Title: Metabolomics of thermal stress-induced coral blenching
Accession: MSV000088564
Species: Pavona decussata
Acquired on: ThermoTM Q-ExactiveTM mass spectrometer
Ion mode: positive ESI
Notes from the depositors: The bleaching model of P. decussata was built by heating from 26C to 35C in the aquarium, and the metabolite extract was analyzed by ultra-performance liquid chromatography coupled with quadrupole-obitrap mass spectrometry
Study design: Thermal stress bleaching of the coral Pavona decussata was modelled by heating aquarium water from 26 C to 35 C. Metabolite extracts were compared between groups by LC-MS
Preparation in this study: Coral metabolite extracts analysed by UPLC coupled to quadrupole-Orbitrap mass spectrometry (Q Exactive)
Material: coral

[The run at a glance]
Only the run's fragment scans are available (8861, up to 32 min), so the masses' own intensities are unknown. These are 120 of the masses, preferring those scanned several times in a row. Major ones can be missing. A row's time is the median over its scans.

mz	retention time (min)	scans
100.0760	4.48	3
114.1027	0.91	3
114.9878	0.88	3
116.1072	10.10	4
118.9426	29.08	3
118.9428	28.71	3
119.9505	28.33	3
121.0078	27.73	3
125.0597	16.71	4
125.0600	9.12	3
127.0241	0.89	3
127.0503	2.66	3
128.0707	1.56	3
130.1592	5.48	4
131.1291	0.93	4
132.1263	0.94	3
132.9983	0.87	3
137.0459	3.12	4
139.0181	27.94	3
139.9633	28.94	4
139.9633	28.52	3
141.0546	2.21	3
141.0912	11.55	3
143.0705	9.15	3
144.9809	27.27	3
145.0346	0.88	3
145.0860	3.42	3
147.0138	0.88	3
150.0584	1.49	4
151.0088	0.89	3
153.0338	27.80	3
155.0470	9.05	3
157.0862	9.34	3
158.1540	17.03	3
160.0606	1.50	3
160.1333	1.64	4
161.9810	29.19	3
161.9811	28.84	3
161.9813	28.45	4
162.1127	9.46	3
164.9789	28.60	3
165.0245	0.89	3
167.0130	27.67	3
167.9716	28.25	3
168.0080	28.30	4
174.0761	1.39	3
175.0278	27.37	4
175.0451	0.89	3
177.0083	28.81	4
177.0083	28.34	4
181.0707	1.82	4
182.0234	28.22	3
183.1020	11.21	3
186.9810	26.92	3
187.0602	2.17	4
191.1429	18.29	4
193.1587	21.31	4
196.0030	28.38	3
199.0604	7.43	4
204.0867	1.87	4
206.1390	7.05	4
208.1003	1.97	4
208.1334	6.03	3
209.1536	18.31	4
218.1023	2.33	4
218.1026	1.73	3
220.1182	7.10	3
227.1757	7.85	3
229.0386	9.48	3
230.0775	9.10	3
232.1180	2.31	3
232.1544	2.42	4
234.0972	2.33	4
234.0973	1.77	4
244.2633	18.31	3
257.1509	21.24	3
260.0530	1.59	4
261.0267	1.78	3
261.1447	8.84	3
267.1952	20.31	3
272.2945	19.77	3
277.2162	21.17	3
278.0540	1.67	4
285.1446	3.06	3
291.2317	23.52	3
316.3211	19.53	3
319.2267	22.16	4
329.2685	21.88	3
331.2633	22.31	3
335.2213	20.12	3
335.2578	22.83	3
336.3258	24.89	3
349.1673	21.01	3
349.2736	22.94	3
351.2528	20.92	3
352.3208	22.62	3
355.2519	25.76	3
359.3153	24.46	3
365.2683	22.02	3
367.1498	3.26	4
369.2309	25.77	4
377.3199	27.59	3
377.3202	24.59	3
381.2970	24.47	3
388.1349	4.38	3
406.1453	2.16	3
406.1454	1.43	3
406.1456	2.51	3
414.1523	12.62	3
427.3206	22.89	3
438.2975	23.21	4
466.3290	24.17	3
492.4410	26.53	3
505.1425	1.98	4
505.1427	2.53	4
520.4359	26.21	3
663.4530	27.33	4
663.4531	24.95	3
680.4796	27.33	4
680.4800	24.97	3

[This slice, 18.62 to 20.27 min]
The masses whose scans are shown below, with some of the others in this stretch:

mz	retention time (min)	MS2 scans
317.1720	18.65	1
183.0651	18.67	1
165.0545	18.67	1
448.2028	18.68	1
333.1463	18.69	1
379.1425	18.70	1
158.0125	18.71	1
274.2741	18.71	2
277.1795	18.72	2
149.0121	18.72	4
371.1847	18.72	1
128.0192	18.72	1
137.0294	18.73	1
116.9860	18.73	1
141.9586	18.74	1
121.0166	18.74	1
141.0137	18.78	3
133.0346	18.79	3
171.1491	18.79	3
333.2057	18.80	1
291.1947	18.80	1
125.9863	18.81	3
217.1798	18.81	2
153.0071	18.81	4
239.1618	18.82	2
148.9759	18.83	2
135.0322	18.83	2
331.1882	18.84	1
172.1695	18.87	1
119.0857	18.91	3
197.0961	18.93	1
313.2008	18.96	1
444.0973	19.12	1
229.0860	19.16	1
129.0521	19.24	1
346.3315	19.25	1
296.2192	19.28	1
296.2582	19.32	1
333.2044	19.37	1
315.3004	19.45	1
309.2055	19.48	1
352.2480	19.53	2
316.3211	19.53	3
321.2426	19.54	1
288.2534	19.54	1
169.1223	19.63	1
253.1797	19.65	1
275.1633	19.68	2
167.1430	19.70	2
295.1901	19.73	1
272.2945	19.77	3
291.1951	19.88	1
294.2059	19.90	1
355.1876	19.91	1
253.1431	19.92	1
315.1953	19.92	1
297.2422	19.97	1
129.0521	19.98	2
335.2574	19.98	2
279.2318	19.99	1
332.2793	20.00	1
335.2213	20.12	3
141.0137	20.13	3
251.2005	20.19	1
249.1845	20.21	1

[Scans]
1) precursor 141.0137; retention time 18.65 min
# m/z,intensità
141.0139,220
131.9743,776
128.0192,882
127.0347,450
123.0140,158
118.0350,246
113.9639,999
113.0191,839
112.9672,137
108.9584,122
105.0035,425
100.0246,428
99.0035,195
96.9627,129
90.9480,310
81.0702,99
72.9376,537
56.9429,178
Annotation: Reads as inorganic or metal-containing ion. This scan alone may not settle the call. Estimated probability 0.78.

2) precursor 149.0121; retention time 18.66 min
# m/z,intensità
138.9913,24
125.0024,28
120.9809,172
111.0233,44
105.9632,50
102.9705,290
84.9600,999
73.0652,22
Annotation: Reads as calcium adduct ion (CaC3H9O4+). Estimated probability 0.72.

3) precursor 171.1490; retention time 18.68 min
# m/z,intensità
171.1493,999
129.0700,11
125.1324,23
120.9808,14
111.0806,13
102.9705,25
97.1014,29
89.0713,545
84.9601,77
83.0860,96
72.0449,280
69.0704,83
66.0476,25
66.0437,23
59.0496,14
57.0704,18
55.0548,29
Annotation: [M+H]+ of C9H18N2O; best candidate, uncertain: 3-Cyclohexyl-1,1-dimethylurea, CN(C)C(=O)NC1CCCCC1. Estimated probability 0.62.
Peaks:
171.1493 C9H19N2O+ (precursor)
97.1014 C7H13+
89.0713 C3H9N2O+
83.0860 C6H11+
72.0449 C3H6NO+
69.0704 C5H9+
55.0548 C4H7+
Ranked candidates for C9H18N2O [M+H]+:
0.62 3-Cyclohexyl-1,1-dimethylurea, CN(C)C(=O)NC1CCCCC1
0.38 other

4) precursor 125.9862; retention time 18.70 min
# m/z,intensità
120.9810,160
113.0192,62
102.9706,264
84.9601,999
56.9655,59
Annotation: Reads as calcium adduct ion (CaC3H4NO2+). Estimated probability 0.65.

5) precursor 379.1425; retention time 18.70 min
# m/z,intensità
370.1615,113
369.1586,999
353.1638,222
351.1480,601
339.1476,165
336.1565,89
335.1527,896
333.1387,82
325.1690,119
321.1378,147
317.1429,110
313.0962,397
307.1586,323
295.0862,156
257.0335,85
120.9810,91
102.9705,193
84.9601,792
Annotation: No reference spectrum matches. No confident formula. Precursor loses CO to 351.1480, CO2 to 335.1527.

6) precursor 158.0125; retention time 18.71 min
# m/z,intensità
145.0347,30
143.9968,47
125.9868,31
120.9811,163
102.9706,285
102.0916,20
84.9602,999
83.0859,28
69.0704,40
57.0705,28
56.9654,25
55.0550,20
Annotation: Reads as calcium adduct ion (CaC4H8NO3+). Estimated probability 0.67.

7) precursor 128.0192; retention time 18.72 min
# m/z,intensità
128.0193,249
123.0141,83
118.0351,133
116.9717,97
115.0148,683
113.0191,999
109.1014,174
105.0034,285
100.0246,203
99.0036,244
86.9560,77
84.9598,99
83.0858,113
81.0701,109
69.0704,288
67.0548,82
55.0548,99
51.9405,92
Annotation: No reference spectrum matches. No confident formula. Precursor loses CO to 100.0246.

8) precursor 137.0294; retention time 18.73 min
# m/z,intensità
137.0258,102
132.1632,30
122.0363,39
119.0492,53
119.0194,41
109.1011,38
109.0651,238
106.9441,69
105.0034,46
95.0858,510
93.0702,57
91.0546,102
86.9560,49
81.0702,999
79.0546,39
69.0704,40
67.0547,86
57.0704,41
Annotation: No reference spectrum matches. No confident formula. By mass alone: 91.0546 C7H7+.

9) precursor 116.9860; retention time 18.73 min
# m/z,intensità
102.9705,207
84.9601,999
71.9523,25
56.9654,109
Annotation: Reads as inorganic or metal-containing ion. Estimated probability 0.80.

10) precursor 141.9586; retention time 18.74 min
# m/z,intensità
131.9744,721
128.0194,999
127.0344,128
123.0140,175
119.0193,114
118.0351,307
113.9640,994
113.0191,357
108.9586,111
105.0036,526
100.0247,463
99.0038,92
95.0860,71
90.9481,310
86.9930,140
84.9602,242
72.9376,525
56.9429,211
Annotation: Reads as iron adduct ion (FeC3H4NO2+). Estimated probability 0.93.

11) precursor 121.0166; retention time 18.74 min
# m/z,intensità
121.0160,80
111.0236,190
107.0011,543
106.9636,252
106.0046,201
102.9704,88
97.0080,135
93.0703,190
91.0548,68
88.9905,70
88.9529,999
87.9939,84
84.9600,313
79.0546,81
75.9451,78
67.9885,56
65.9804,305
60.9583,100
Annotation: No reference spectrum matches. No confident formula.

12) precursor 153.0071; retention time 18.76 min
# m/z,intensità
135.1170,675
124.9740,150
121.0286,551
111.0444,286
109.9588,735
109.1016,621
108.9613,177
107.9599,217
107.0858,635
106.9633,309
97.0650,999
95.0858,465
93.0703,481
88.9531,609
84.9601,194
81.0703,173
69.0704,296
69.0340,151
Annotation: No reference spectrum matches. No confident formula.

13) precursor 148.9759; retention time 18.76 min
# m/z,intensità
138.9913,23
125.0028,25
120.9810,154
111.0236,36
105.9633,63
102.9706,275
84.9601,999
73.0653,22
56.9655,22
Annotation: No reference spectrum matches. No confident formula. Precursor loses CO to 120.9810, CH2O2 to 102.9706, CH2O2 + H2O to 84.9601.

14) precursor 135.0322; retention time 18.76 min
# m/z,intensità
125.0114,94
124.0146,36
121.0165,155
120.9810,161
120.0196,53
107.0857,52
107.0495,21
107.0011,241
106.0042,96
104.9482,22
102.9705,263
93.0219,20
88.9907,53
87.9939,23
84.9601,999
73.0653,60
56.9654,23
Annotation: Reads as magnesium adduct ion (MgC3H11O2S+). Estimated probability 0.85.

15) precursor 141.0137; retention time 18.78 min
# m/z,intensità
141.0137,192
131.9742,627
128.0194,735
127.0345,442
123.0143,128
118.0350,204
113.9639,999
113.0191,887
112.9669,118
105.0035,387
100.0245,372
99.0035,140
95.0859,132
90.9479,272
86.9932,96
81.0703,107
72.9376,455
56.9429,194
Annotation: Reads as inorganic or metal-containing ion. This scan alone may not settle the call. Estimated probability 0.78.

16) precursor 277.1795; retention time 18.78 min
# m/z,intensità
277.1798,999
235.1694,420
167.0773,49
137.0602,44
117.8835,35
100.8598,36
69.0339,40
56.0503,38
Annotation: Ion formula probably C17H25O3+. Estimated probability 0.83.
Peaks:
277.1798 C17H25O3+ (precursor)
235.1694 C15H23O2+
137.0602 C8H9O2+
69.0339 C4H5O+
Ranked candidates for C17H24O3 [M+H]+:
0.13 4-(2,6-dimethoxy-4-pentylphenyl)but-3-en-2-one, CCCCCc1cc(OC)c(C=CC(C)=O)c(OC)c1
0.04 (3-acetylphenyl) nonanoate, CCCCCCCCC(=O)Oc1cccc(C(C)=O)c1
0.04 C=C(C)Cc1c(O)cc(C(C)(C)C)c(OC(C)=O)c1C
0.79 other

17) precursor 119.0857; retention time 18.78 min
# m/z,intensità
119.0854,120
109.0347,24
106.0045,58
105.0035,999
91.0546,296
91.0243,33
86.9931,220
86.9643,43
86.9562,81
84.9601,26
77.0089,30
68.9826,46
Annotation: Ion formula probably C9H11+. May be an in-source fragment. Some main peaks are unassigned, so the spectrum may be mixed.

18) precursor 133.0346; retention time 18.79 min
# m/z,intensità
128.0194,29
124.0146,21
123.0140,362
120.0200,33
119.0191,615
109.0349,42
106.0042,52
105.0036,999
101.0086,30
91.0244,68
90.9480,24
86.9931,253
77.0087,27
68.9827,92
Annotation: Reads as magnesium adduct ion (MgC3H9O4+). Estimated probability 0.97.

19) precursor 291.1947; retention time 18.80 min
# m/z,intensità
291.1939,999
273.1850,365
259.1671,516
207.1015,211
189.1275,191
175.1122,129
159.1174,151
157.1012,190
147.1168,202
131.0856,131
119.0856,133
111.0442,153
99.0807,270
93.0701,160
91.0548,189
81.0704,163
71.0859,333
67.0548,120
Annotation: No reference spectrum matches. No confident formula. Precursor loses H2O to 273.1850. By mass alone: 159.1174 C12H15+, 157.1012 C12H13+, 147.1168 C11H15+, 131.0856 C10H11+, 119.0856 C9H11+, 111.0442 C6H7O2+, 99.0807 C6H11O+, 93.0701 C7H9+, 91.0548 C7H7+, 81.0704 C6H9+, 71.0859 C5H11+, 67.0548 C5H7+. Possible markers: 91.0548 (benzyl or tropylium).

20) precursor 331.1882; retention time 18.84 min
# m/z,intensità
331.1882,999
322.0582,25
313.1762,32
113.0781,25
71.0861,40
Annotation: Composition C18H28NaO4+; not identified further. This ion alone may not settle the call.

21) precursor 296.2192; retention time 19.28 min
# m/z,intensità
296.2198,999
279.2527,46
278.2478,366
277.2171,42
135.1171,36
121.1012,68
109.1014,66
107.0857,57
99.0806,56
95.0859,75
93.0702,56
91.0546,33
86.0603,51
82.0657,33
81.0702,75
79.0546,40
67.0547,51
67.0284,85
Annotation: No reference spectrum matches. No confident formula. By mass alone: 99.0806 C6H11O+, 95.0859 C7H11+, 93.0702 C7H9+, 91.0546 C7H7+, 86.0603 C4H8NO+, 82.0657 C5H8N+, 81.0702 C6H9+, 79.0546 C6H7+, 67.0547 C5H7+.

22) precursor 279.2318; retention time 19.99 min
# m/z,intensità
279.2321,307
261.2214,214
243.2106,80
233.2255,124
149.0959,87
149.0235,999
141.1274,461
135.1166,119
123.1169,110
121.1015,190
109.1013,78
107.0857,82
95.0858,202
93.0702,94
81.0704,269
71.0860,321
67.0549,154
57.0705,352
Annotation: Composition C18H31O2+; not identified further. Estimated probability 1.00.
Peaks:
279.2321 C18H31O2+ (precursor)
261.2214 C18H29O+
243.2106 C18H27+
149.0959 C10H13O+
141.1274 C9H17O+
135.1166 C10H15+
123.1169 C9H15+
121.1015 C9H13+
109.1013 C8H13+
107.0857 C8H11+
95.0858 C7H11+
93.0702 C7H9+
81.0704 C6H9+
71.0860 C5H11+
67.0549 C5H7+
57.0705 C4H9+

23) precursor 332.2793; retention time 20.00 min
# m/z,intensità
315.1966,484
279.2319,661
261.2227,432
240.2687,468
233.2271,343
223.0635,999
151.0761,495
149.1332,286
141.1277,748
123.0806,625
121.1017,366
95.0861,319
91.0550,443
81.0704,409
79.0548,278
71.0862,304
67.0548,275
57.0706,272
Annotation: Ion formula probably C18H38NO4+. Estimated probability 0.80.
Peaks:
279.2319 C18H31O2+
261.2227 C18H29O+
240.2687 C16H34N+
233.2271 C17H29+
151.0761 C9H11O2+
149.1332 C11H17+
141.1277 C9H17O+
123.0806 C8H11O+
121.1017 C9H13+
95.0861 C7H11+
91.0550 C7H7+
81.0704 C6H9+
79.0548 C6H7+
71.0862 C5H11+
67.0548 C5H7+
57.0706 C4H9+

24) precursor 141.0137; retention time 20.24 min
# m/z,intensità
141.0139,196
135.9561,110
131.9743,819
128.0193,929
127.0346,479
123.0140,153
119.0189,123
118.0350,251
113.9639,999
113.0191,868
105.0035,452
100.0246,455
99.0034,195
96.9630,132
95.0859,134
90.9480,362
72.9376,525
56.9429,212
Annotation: Reads as inorganic or metal-containing ion. This scan alone may not settle the call. Estimated probability 0.78.

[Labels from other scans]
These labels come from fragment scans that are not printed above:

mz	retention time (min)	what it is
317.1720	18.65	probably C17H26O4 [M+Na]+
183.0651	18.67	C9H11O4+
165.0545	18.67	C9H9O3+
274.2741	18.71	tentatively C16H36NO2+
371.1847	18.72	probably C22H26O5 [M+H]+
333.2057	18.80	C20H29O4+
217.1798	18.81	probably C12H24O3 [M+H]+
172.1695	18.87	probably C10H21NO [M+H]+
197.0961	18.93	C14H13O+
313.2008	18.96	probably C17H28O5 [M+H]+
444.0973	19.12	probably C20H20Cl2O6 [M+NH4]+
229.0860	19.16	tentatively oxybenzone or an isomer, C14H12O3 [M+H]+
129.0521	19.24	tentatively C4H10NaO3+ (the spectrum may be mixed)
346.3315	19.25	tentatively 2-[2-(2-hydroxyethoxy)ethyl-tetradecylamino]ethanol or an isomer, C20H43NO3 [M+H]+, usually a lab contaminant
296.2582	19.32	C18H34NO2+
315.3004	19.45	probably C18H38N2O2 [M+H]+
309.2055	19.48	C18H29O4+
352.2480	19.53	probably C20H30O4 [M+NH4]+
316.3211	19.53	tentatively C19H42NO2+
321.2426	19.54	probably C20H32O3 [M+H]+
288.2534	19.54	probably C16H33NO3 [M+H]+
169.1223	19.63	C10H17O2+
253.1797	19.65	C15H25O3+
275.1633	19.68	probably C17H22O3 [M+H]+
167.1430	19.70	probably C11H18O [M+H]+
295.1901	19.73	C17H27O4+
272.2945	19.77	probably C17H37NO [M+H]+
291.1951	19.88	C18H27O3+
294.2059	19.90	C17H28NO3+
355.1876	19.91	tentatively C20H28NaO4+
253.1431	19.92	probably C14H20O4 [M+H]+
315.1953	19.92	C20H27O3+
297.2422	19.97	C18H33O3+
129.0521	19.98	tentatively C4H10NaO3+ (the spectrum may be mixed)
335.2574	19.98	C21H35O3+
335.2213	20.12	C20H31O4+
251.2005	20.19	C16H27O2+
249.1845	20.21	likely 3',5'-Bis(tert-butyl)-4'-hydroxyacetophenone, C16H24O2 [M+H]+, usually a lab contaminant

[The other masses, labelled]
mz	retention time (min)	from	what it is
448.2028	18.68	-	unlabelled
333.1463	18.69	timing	probably [M+K]+ of the molecule that gives 317.1720 (C17H26O4)
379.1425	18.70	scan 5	unlabelled
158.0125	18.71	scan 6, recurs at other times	probably a calcium adduct ion (perhaps background, or a peak's tail)
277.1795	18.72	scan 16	tentatively C17H25O3+
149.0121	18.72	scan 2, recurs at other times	probably a calcium adduct ion (perhaps background, or a peak's tail)
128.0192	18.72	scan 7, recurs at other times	unlabelled (perhaps background, or a peak's tail)
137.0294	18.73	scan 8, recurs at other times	unlabelled (perhaps background, or a peak's tail)
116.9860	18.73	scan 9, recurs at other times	probably an inorganic or metal-containing ion (perhaps background, or a peak's tail)
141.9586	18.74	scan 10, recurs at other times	probably an iron adduct ion (perhaps background, or a peak's tail)
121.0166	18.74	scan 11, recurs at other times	unlabelled (perhaps background, or a peak's tail)
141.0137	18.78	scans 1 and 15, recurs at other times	probably an inorganic or metal-containing ion (perhaps background, or a peak's tail)
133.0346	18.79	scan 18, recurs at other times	probably a magnesium adduct ion (perhaps background, or a peak's tail)
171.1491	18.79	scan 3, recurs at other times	tentatively 3-Cyclohexyl-1,1-dimethylurea, C9H18N2O [M+H]+ (perhaps background, or a peak's tail)
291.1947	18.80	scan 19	unlabelled
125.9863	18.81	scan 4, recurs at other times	probably a calcium adduct ion (perhaps background, or a peak's tail)
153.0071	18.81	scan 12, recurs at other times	unlabelled (perhaps background, or a peak's tail)
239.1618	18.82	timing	probably [M+Na]+ of the molecule that gives 217.1798 (C12H24O3)
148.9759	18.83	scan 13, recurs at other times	unlabelled (perhaps background, or a peak's tail)
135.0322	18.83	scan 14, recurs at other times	probably a magnesium adduct ion (perhaps background, or a peak's tail)
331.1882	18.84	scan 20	probably C18H28NaO4+
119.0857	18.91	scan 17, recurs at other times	tentatively C9H11+ (the spectrum may be mixed) (perhaps background, or a peak's tail)
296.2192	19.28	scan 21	unlabelled
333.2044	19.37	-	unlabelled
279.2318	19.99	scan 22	C18H31O2+
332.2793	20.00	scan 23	tentatively C18H38NO4+
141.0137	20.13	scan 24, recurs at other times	probably an inorganic or metal-containing ion (perhaps background, or a peak's tail)

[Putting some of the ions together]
- At 18.65 min, 2 masses probably come from one molecule, C17H26O4: 317.1720 [M+Na]+ and 333.1463 [M+K]+.
- At 18.81 min, 2 masses probably come from one molecule, C12H24O3: 217.1798 [M+H]+ and 239.1618 [M+Na]+.